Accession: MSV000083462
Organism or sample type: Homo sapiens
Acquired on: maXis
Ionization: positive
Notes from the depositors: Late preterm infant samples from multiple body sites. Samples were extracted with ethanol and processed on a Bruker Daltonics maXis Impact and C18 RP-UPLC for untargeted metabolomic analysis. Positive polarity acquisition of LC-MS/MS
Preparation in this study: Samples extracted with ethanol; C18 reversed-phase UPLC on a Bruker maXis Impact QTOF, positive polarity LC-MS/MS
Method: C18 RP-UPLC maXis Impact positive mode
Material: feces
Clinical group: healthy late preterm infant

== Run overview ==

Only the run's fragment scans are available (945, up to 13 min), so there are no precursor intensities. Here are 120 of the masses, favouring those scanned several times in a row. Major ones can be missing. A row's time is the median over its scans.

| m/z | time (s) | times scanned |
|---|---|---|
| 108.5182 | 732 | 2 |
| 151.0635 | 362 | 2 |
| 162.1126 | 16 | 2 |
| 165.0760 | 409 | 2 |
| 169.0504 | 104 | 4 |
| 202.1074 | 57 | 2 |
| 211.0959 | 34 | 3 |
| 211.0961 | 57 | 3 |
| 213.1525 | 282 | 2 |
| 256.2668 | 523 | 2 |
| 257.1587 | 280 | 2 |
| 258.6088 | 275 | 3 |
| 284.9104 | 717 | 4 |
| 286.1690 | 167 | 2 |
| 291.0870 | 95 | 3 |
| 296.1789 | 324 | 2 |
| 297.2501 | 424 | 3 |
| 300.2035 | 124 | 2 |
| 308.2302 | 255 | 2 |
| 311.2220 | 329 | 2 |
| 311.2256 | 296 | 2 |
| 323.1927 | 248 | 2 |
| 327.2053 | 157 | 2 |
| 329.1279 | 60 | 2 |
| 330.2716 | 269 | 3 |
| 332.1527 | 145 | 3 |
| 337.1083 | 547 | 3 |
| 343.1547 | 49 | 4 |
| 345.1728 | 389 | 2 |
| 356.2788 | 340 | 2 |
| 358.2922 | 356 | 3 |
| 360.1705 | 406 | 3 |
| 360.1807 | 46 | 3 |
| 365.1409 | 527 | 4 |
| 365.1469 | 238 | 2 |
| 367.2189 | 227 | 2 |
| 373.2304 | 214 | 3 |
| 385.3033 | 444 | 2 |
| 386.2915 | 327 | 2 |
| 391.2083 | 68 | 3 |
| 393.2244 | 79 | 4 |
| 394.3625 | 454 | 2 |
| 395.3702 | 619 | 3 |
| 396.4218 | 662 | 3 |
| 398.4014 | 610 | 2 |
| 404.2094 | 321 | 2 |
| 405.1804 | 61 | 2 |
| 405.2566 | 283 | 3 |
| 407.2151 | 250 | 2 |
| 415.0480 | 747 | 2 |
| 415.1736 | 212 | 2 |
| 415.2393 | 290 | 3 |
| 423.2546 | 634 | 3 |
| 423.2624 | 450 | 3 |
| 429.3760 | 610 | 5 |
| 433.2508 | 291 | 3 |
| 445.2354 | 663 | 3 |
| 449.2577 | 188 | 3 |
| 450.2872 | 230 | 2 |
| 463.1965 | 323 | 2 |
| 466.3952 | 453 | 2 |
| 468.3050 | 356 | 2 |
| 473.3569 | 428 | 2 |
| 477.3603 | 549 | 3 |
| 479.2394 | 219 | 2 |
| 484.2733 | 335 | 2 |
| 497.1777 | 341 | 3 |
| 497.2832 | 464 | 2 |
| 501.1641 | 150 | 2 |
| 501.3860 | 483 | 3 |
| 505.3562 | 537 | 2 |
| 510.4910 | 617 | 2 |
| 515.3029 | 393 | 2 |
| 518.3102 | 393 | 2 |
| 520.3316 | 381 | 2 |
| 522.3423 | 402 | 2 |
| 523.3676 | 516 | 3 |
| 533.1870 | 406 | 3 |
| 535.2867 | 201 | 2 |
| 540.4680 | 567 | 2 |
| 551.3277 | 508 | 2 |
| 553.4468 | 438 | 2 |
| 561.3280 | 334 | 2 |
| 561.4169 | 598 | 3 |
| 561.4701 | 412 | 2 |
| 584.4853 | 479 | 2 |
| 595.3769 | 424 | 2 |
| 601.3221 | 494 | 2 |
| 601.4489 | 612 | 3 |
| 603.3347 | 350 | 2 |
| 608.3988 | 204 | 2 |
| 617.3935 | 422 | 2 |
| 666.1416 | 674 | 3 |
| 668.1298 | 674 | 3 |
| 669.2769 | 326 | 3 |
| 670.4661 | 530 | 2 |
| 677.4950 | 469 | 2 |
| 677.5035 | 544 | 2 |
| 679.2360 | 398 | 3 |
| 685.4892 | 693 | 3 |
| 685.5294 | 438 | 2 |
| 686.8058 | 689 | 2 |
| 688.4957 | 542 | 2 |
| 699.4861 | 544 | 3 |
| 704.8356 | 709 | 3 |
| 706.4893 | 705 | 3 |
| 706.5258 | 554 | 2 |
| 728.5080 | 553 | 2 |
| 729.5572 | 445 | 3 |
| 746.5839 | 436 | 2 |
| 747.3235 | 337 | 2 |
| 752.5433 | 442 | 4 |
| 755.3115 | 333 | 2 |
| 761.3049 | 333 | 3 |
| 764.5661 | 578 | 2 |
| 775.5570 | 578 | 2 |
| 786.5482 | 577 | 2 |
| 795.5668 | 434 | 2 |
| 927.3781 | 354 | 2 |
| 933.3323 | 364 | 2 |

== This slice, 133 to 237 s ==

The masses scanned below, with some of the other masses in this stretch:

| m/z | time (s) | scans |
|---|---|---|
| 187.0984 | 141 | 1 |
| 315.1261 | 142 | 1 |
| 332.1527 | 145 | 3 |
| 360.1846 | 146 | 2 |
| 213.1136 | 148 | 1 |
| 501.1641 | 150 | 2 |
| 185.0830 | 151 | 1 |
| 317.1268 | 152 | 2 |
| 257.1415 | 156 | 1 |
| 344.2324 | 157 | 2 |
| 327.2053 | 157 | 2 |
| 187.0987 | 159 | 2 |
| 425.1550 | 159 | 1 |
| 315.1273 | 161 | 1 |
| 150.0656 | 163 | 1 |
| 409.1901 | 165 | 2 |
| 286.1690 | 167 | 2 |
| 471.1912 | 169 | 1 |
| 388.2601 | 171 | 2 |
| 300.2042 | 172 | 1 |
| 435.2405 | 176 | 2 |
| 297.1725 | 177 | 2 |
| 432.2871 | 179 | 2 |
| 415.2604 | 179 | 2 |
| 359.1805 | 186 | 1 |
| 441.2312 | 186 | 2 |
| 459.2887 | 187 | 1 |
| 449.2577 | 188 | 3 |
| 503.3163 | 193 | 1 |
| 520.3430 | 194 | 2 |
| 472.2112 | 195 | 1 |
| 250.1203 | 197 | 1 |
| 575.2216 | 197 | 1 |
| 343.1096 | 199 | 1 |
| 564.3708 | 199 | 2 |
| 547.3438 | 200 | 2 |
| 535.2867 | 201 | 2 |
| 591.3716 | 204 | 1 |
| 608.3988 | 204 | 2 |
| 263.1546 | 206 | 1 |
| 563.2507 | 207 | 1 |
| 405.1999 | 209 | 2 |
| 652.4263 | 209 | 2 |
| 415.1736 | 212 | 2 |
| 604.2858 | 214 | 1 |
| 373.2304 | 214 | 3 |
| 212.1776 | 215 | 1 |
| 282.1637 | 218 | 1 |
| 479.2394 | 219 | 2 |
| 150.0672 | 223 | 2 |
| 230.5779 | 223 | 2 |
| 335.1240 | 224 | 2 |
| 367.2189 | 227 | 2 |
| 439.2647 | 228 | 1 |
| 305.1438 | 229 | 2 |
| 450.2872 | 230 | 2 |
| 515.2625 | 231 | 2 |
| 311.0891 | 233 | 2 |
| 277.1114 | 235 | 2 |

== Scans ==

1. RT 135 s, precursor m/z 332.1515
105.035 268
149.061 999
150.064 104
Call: [M+NH4]+ of C18H18O5; best candidate, uncertain: Diethylene glycol dibenzoate, O=C(OCCOCCOC(=O)c1ccccc1)c1ccccc1. Another ion of the same compound would help confirm this.
Fragment ions: 149.061 C9H9O2+; 105.035 C7H5O+

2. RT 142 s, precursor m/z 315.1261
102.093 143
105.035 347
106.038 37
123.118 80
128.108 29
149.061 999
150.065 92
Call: [M+H]+ of C18H18O5; probably Diethylene glycol dibenzoate, O=C(OCCOCCOC(=O)c1ccccc1)c1ccccc1 or a near isomer.
Possible structures for C18H18O5 [M+H]+ (probability): Diethylene glycol dibenzoate, O=C(OCCOCCOC(=O)c1ccccc1)c1ccccc1 (48%); something else (52%)
Fragment ions: 149.061 C9H9O2+; 105.035 C7H5O+

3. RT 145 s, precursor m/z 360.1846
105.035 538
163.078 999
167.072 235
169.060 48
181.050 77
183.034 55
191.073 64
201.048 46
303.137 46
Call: Best ion formula, uncertain: C20H26NO5+. A better scan would help confirm this.
Fragment ions: 191.073 C11H11O3+; 181.050 C9H9O4+; 167.072 C9H11O3+; 163.078 C10H11O2+; 105.035 C7H5O+

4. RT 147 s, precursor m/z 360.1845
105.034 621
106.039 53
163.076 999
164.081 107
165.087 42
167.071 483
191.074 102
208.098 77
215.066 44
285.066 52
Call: Best ion formula, uncertain: C20H26NO5+. A better scan would help confirm this.
Fragment ions: 208.098 C11H14NO3+; 167.071 C9H11O3+; 163.076 C10H11O2+; 105.034 C7H5O+

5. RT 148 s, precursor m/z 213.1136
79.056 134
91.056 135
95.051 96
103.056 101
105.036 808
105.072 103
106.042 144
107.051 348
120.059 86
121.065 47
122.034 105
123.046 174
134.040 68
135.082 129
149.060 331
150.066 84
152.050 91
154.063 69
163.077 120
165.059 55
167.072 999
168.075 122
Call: Likely formula C11H16O4 ([M+H]+, ion C11H17O4+).
Possible structures for C11H16O4 [M+H]+ (probability): 4-(3-hydroxypropyl)-2,6-dimethoxyphenol, COc1cc(CCCO)cc(OC)c1O (10%); 2-[2-hydroxyethoxy(phenyl)methoxy]ethanol, OCCOC(OCCO)c1ccccc1 (4%); something else (86%)
Fragment ions: 167.072 C9H11O3+; 163.077 C10H11O2+; 149.060 C9H9O2+; 135.082 C9H11O+; 123.046 C7H7O2+; 121.065 C8H9O+; 107.051 C7H7O+; 105.072 C8H9+; 103.056 C8H7+; 95.051 C6H7O+; 91.056 C7H7+; 79.056 C6H7+

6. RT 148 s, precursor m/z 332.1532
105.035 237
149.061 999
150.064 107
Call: Best ion formula, uncertain: C18H22NO5+. Another ion of the same compound would help confirm this.
Fragment ions: 149.061 C9H9O2+; 105.035 C7H5O+

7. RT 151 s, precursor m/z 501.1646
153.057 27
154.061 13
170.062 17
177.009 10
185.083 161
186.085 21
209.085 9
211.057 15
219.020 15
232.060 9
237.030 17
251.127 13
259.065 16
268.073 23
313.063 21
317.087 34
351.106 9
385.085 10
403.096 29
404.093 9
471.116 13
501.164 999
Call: Best ion formula, uncertain: C20H30NaO13+. A better scan would help confirm this.
Fragment ions: 501.164 C20H30NaO13+ precursor; 471.116 C18H24NaO13+; 185.083 C9H13O4+; 153.057 C8H9O3+

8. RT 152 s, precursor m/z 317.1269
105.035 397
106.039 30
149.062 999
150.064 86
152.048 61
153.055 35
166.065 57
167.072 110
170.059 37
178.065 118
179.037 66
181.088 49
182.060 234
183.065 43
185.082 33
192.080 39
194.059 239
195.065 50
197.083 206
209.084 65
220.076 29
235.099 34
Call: Likely formula C14H20O8 ([M+H]+, ion C14H21O8+). A better scan would help confirm this.
Fragment ions: 209.084 C11H13O4+; 197.083 C10H13O4+; 181.088 C10H13O3+; 167.072 C9H11O3+; 149.062 C9H9O2+; 105.035 C7H5O+

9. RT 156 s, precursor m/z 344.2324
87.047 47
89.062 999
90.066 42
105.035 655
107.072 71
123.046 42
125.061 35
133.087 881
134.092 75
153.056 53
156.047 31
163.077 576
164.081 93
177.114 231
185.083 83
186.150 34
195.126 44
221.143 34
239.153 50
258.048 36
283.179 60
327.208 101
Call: heptaethylene glycol, OCCOCCOCCOCCOCCOCCOCCO; C14H30O8, [M+NH4]+. No standard was run.
Possible structures for C14H30O8 [M+NH4]+ (probability): heptaethylene glycol, OCCOCCOCCOCCOCCOCCOCCO (94%); something else (6%)
Fragment ions: 283.179 C12H27O7+ (piece *OCCOCCOCCOCCOCCOCCO); 185.083 C9H13O4+; 177.114 C8H17O4+ (piece *CCOCCOCCOCCO); 163.077 C10H11O2+; 153.056 C8H9O3+; 133.087 C6H13O3+ (piece *CCOCCOCCO); 123.046 C7H7O2+; 107.072 C4H11O3+ (piece *OCCOCCO); 105.035 C7H5O+; 89.062 C4H9O2+ (piece *CCOCCO)

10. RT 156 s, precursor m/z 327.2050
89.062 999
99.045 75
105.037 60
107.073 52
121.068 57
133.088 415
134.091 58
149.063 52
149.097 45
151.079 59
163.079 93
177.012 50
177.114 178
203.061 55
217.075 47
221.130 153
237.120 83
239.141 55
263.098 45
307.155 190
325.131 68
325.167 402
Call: Elutes with scan 9, and the two masses fit one molecule, C14H30O8, as [M+NH4]+ there and [M+H]+ here. Without that clue: Best ion formula, uncertain: C15H27N4O4+. A better scan would help confirm this.
Fragment ions: 239.141 C12H19N2O3+; 221.130 C12H17N2O2+; 149.097 C10H13O+; 107.073 C4H11O3+; 99.045 C5H7O2+

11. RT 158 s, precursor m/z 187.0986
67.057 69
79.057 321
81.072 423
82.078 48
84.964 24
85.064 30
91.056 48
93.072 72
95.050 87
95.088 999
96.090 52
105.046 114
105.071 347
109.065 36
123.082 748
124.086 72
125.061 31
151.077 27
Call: Likely formula C9H14O4 ([M+H]+, ion C9H15O4+). A better scan would help confirm this.
Fragment ions: 123.082 C8H11O+; 105.071 C8H9+; 95.088 C7H11+; 95.050 C6H7O+; 93.072 C7H9+; 91.056 C7H7+

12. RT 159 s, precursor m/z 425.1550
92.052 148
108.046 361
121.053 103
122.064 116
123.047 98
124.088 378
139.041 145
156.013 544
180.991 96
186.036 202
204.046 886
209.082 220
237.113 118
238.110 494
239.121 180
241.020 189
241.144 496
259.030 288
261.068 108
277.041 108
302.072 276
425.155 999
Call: Best ion formula, uncertain: C18H25N4O6S+. A better scan would help confirm this.
Fragment ions: 425.155 C18H25N4O6S+ precursor; 302.072 C12H16NO6S+; 277.041 C11H9N4O3S+; 259.030 C10H11O6S+; 156.013 C6H6NO2S+; 124.088 C6H10N3+; 123.047 C4H11O2S+; 122.064 C4H12NOS+; 108.046 C6H6NO+; 92.052 C3H10NS+

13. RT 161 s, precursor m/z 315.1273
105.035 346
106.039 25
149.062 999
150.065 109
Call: [M+H]+ of C18H18O5; probably Diethylene glycol dibenzoate, O=C(OCCOCCOC(=O)c1ccccc1)c1ccccc1 or a near isomer.
Possible structures for C18H18O5 [M+H]+ (probability): Diethylene glycol dibenzoate, O=C(OCCOCCOC(=O)c1ccccc1)c1ccccc1 (48%); something else (52%)
Fragment ions: 149.062 C9H9O2+; 105.035 C7H5O+

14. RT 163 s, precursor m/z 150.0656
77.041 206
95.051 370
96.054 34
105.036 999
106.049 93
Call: Best ion formula, uncertain: C7H8N3O+. A better scan would help confirm this. Some main peaks are unassigned, so the spectrum may be mixed.

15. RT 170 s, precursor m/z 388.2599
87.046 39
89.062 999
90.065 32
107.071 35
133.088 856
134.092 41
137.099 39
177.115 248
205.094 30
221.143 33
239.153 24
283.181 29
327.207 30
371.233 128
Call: Best ion formula, uncertain: C17H34N5O5+. The call may need more than this one scan.
Fragment ions: 371.233 C17H31N4O5+

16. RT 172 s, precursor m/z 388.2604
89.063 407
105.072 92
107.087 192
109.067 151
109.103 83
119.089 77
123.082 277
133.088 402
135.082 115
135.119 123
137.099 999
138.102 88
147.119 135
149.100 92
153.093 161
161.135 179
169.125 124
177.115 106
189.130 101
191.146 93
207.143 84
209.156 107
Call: [M+NH4]+ of C16H34O9; best candidate, uncertain: Octaethylene glycol, OCCOCCOCCOCCOCCOCCOCCOCCO.
Possible structures for C16H34O9 [M+NH4]+ (probability): Octaethylene glycol, OCCOCCOCCOCCOCCOCCOCCOCCO (53%); something else (47%)
Fragment ions: 209.156 C13H21O2+; 191.146 C13H19O+; 189.130 C13H17O+; 161.135 C12H17+; 153.093 C9H13O2+; 147.119 C11H15+; 137.099 C9H13O+; 135.119 C10H15+; 135.082 C9H11O+; 133.088 C6H13O3+; 123.082 C8H11O+; 109.103 C8H13+; 109.067 C7H9O+; 107.087 C8H11+; 105.072 C8H9+

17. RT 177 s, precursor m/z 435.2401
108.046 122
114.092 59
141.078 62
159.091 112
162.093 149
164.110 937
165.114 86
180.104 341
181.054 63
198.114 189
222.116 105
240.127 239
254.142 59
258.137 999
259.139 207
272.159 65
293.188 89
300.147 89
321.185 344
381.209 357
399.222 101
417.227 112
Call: Likely formula C19H34N2O9 ([M+H]+, ion C19H35N2O9+). A better scan would help confirm this.
Fragment ions: 417.227 C19H33N2O8+; 381.209 C19H29N2O6+; 321.185 C17H25N2O4+; 300.147 C14H22NO6+; 293.188 C16H25N2O3+; 258.137 C12H20NO5+; 198.114 C10H16NO3+; 180.104 C10H14NO2+; 162.093 C10H12NO+; 159.091 C10H11N2+; 114.092 C6H12NO+; 108.046 C6H6NO+

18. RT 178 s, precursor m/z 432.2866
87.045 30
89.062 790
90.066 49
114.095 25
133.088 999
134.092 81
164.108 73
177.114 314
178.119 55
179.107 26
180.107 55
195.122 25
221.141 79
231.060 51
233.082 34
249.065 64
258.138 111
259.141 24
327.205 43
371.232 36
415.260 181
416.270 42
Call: Best ion formula, uncertain: C18H42NO10+. Another ion of the same compound would help confirm this.
Fragment ions: 415.260 C18H39O10+; 327.205 C14H31O8+; 221.141 C10H21O5+; 177.114 C8H17O4+; 164.108 C10H14NO+; 133.088 C6H13O3+; 89.062 C4H9O2+

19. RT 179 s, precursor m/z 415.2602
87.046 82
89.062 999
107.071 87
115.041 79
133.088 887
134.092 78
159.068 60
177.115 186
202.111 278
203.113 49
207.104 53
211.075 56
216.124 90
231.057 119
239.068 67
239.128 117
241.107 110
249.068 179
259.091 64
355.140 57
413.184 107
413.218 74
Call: Likely Nonaethylene glycol, OCCOCCOCCOCCOCCOCCOCCOCCOCCO (C18H38O10, [M+H]+).
Possible structures for C18H38O10 [M+H]+ (probability): Nonaethylene glycol, OCCOCCOCCOCCOCCOCCOCCOCCOCCO (77%); something else (23%)
Fragment ions: 207.104 C12H15O3+; 177.115 C8H17O4+ (piece *CCOCCOCCOCCO); 159.068 C7H11O4+; 133.088 C6H13O3+ (piece *CCOCCOCCO); 115.041 C5H7O3+; 107.071 C4H11O3+ (piece *OCCOCCO); 89.062 C4H9O2+ (piece *CCOCCO); 87.046 C4H7O2+

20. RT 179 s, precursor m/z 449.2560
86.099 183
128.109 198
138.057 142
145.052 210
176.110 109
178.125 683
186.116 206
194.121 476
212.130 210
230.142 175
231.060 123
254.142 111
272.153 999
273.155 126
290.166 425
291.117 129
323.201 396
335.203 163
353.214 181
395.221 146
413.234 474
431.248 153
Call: Likely formula C20H36N2O9 ([M+H]+, ion C20H37N2O9+). A better scan would help confirm this.
Fragment ions: 413.234 C20H33N2O7+; 395.221 C20H31N2O6+; 323.201 C17H27N2O4+; 272.153 C13H22NO5+; 254.142 C13H20NO4+; 212.130 C11H18NO3+; 194.121 C11H16NO2+; 178.125 C11H16NO+; 176.110 C11H14NO+; 145.052 C6H9O4+; 138.057 C7H8NO2+; 128.109 C7H14NO+; 86.099 C5H12N+

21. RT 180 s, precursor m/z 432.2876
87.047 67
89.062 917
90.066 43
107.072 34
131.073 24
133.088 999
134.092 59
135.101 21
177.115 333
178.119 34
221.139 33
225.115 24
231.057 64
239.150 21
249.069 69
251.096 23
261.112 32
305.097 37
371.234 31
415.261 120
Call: Elutes with scan 19, and together they fit one molecule, C18H38O10, as [M+H]+ there and [M+NH4]+ here. Without that clue: Best ion formula, uncertain: C24H38N3O4+. A better scan would help confirm this.
Fragment ions: 415.261 C24H35N2O4+

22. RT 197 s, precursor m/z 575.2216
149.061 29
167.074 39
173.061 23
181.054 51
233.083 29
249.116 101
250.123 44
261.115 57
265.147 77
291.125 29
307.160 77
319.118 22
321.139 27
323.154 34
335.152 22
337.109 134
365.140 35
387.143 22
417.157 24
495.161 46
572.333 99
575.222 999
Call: Best ion formula, uncertain: C31H36NaO9+. A better scan would help confirm this.
Fragment ions: 575.222 C31H36NaO9+ precursor; 495.161 C25H28NaO9+; 323.154 C17H23O6+; 321.139 C17H21O6+; 265.147 C15H21O4+; 261.115 C15H17O4+; 249.116 C14H17O4+; 233.083 C13H13O4+; 173.061 C11H9O2+; 149.061 C9H9O2+

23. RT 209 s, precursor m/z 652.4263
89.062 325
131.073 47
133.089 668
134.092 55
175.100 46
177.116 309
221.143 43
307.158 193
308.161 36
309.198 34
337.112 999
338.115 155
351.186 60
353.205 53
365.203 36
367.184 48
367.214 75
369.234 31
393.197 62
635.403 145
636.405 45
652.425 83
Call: Best ion formula, uncertain: C32H62NO12+. The call may need more than this one scan.

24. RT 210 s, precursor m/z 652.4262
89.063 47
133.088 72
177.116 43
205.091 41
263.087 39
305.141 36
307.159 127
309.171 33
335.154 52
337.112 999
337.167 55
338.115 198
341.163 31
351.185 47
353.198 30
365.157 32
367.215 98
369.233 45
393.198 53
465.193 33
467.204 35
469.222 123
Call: Best ion formula, uncertain: C32H62NO12+. The call may need more than this one scan.
Possible structures for C32H58O12 [M+NH4]+ (probability): CC(C)(C)c1ccc(OCCOCCOCCOCCOCCOCCOCCOCCOCCOCCOCCO)cc1 (in silico) (14%); something else (86%)
Fragment ions: 337.167 C18H25O6+; 133.088 C6H13O3+

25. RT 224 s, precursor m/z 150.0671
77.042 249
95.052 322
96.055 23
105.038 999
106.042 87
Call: Best ion formula, uncertain: C7H8N3O+. A better scan would help confirm this. Some main peaks are unassigned, so the spectrum may be mixed.

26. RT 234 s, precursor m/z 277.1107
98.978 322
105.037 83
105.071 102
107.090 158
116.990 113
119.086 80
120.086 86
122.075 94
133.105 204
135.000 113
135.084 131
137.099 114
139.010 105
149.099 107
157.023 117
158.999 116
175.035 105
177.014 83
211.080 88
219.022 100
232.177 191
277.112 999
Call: Best ion formula, uncertain: C15H17O5+. A better scan would help confirm this. Some main peaks are unassigned, so the spectrum may be mixed.

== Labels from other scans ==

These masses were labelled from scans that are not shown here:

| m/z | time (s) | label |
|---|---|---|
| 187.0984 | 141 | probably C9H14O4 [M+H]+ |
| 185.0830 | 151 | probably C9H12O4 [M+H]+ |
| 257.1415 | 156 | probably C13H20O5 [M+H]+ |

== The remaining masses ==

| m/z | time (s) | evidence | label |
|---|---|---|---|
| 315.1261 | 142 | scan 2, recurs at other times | likely Diethylene glycol dibenzoate or an isomer, C18H18O5 [M+H]+, usually a lab contaminant (perhaps background, or a peak's tail) |
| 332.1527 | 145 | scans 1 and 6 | tentatively Diethylene glycol dibenzoate, C18H18O5 [M+NH4]+, usually a lab contaminant |
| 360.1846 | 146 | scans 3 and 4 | tentatively C20H26NO5+ |
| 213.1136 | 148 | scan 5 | probably C11H16O4 [M+H]+ |
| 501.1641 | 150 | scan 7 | tentatively C20H30NaO13+ |
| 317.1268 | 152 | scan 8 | probably C14H20O8 [M+H]+ |
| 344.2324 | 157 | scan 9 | heptaethylene glycol, C14H30O8 [M+NH4]+, usually a lab contaminant |
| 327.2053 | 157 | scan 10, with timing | tentatively C15H27N4O4+, though it may just be [M+H]+ of the molecule that gives 344.2324 (heptaethylene glycol), usually a lab contaminant |
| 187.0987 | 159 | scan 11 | probably C9H14O4 [M+H]+ |
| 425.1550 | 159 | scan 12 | tentatively C18H25N4O6S+ |
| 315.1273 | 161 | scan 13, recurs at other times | likely Diethylene glycol dibenzoate or an isomer, C18H18O5 [M+H]+, usually a lab contaminant (perhaps background, or a peak's tail) |
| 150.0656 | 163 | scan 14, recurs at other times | tentatively C7H8N3O+ (the spectrum may be mixed) (perhaps background, or a peak's tail) |
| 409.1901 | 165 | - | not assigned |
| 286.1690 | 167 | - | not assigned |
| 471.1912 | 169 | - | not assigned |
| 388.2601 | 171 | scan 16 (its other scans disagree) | tentatively Octaethylene glycol, C16H34O9 [M+NH4]+, usually a lab contaminant |
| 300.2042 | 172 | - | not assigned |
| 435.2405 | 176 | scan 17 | probably C19H34N2O9 [M+H]+ |
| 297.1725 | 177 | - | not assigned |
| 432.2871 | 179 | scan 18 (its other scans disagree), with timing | probably [M+NH4]+ of the molecule that gives 415.2604 (likely Nonaethylene glycol), usually a lab contaminant |
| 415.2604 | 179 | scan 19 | likely Nonaethylene glycol, C18H38O10 [M+H]+, usually a lab contaminant |
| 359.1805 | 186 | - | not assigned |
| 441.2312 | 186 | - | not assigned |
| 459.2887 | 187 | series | likely a PEG-type polymer or detergent, in a series 44.026 Da apart in neutral mass |
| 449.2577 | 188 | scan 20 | probably C20H36N2O9 [M+H]+ |
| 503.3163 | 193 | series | likely a PEG-type polymer or detergent, in a series 44.026 Da apart in neutral mass |
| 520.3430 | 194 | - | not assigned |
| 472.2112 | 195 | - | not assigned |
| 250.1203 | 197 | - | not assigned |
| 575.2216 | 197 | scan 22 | tentatively C31H36NaO9+ |
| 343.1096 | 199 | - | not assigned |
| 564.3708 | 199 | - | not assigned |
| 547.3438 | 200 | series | likely a PEG-type polymer or detergent, in a series 44.026 Da apart in neutral mass |
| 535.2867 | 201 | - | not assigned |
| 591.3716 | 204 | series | likely a PEG-type polymer or detergent, in a series 44.026 Da apart in neutral mass |
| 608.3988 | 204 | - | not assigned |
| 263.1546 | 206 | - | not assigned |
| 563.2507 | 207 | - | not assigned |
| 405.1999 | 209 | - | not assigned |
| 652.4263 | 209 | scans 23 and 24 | tentatively C32H62NO12+ |
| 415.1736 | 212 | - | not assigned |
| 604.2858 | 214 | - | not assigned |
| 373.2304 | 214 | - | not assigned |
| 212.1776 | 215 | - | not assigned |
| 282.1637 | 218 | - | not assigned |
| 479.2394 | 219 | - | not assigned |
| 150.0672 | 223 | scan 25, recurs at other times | tentatively C7H8N3O+ (the spectrum may be mixed) (perhaps background, or a peak's tail) |
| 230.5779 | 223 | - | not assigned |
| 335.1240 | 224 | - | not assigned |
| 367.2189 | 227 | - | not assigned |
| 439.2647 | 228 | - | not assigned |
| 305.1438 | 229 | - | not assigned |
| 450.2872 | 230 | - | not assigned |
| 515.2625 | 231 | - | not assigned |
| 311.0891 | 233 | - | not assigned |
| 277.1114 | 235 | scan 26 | tentatively C15H17O5+ (the spectrum may be mixed) |

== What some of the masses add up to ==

- At 179 s, 2 masses probably come from one molecule, likely Nonaethylene glycol (C18H38O10), usually a lab contaminant: 415.2604 [M+H]+ and 432.2871 [M+NH4]+.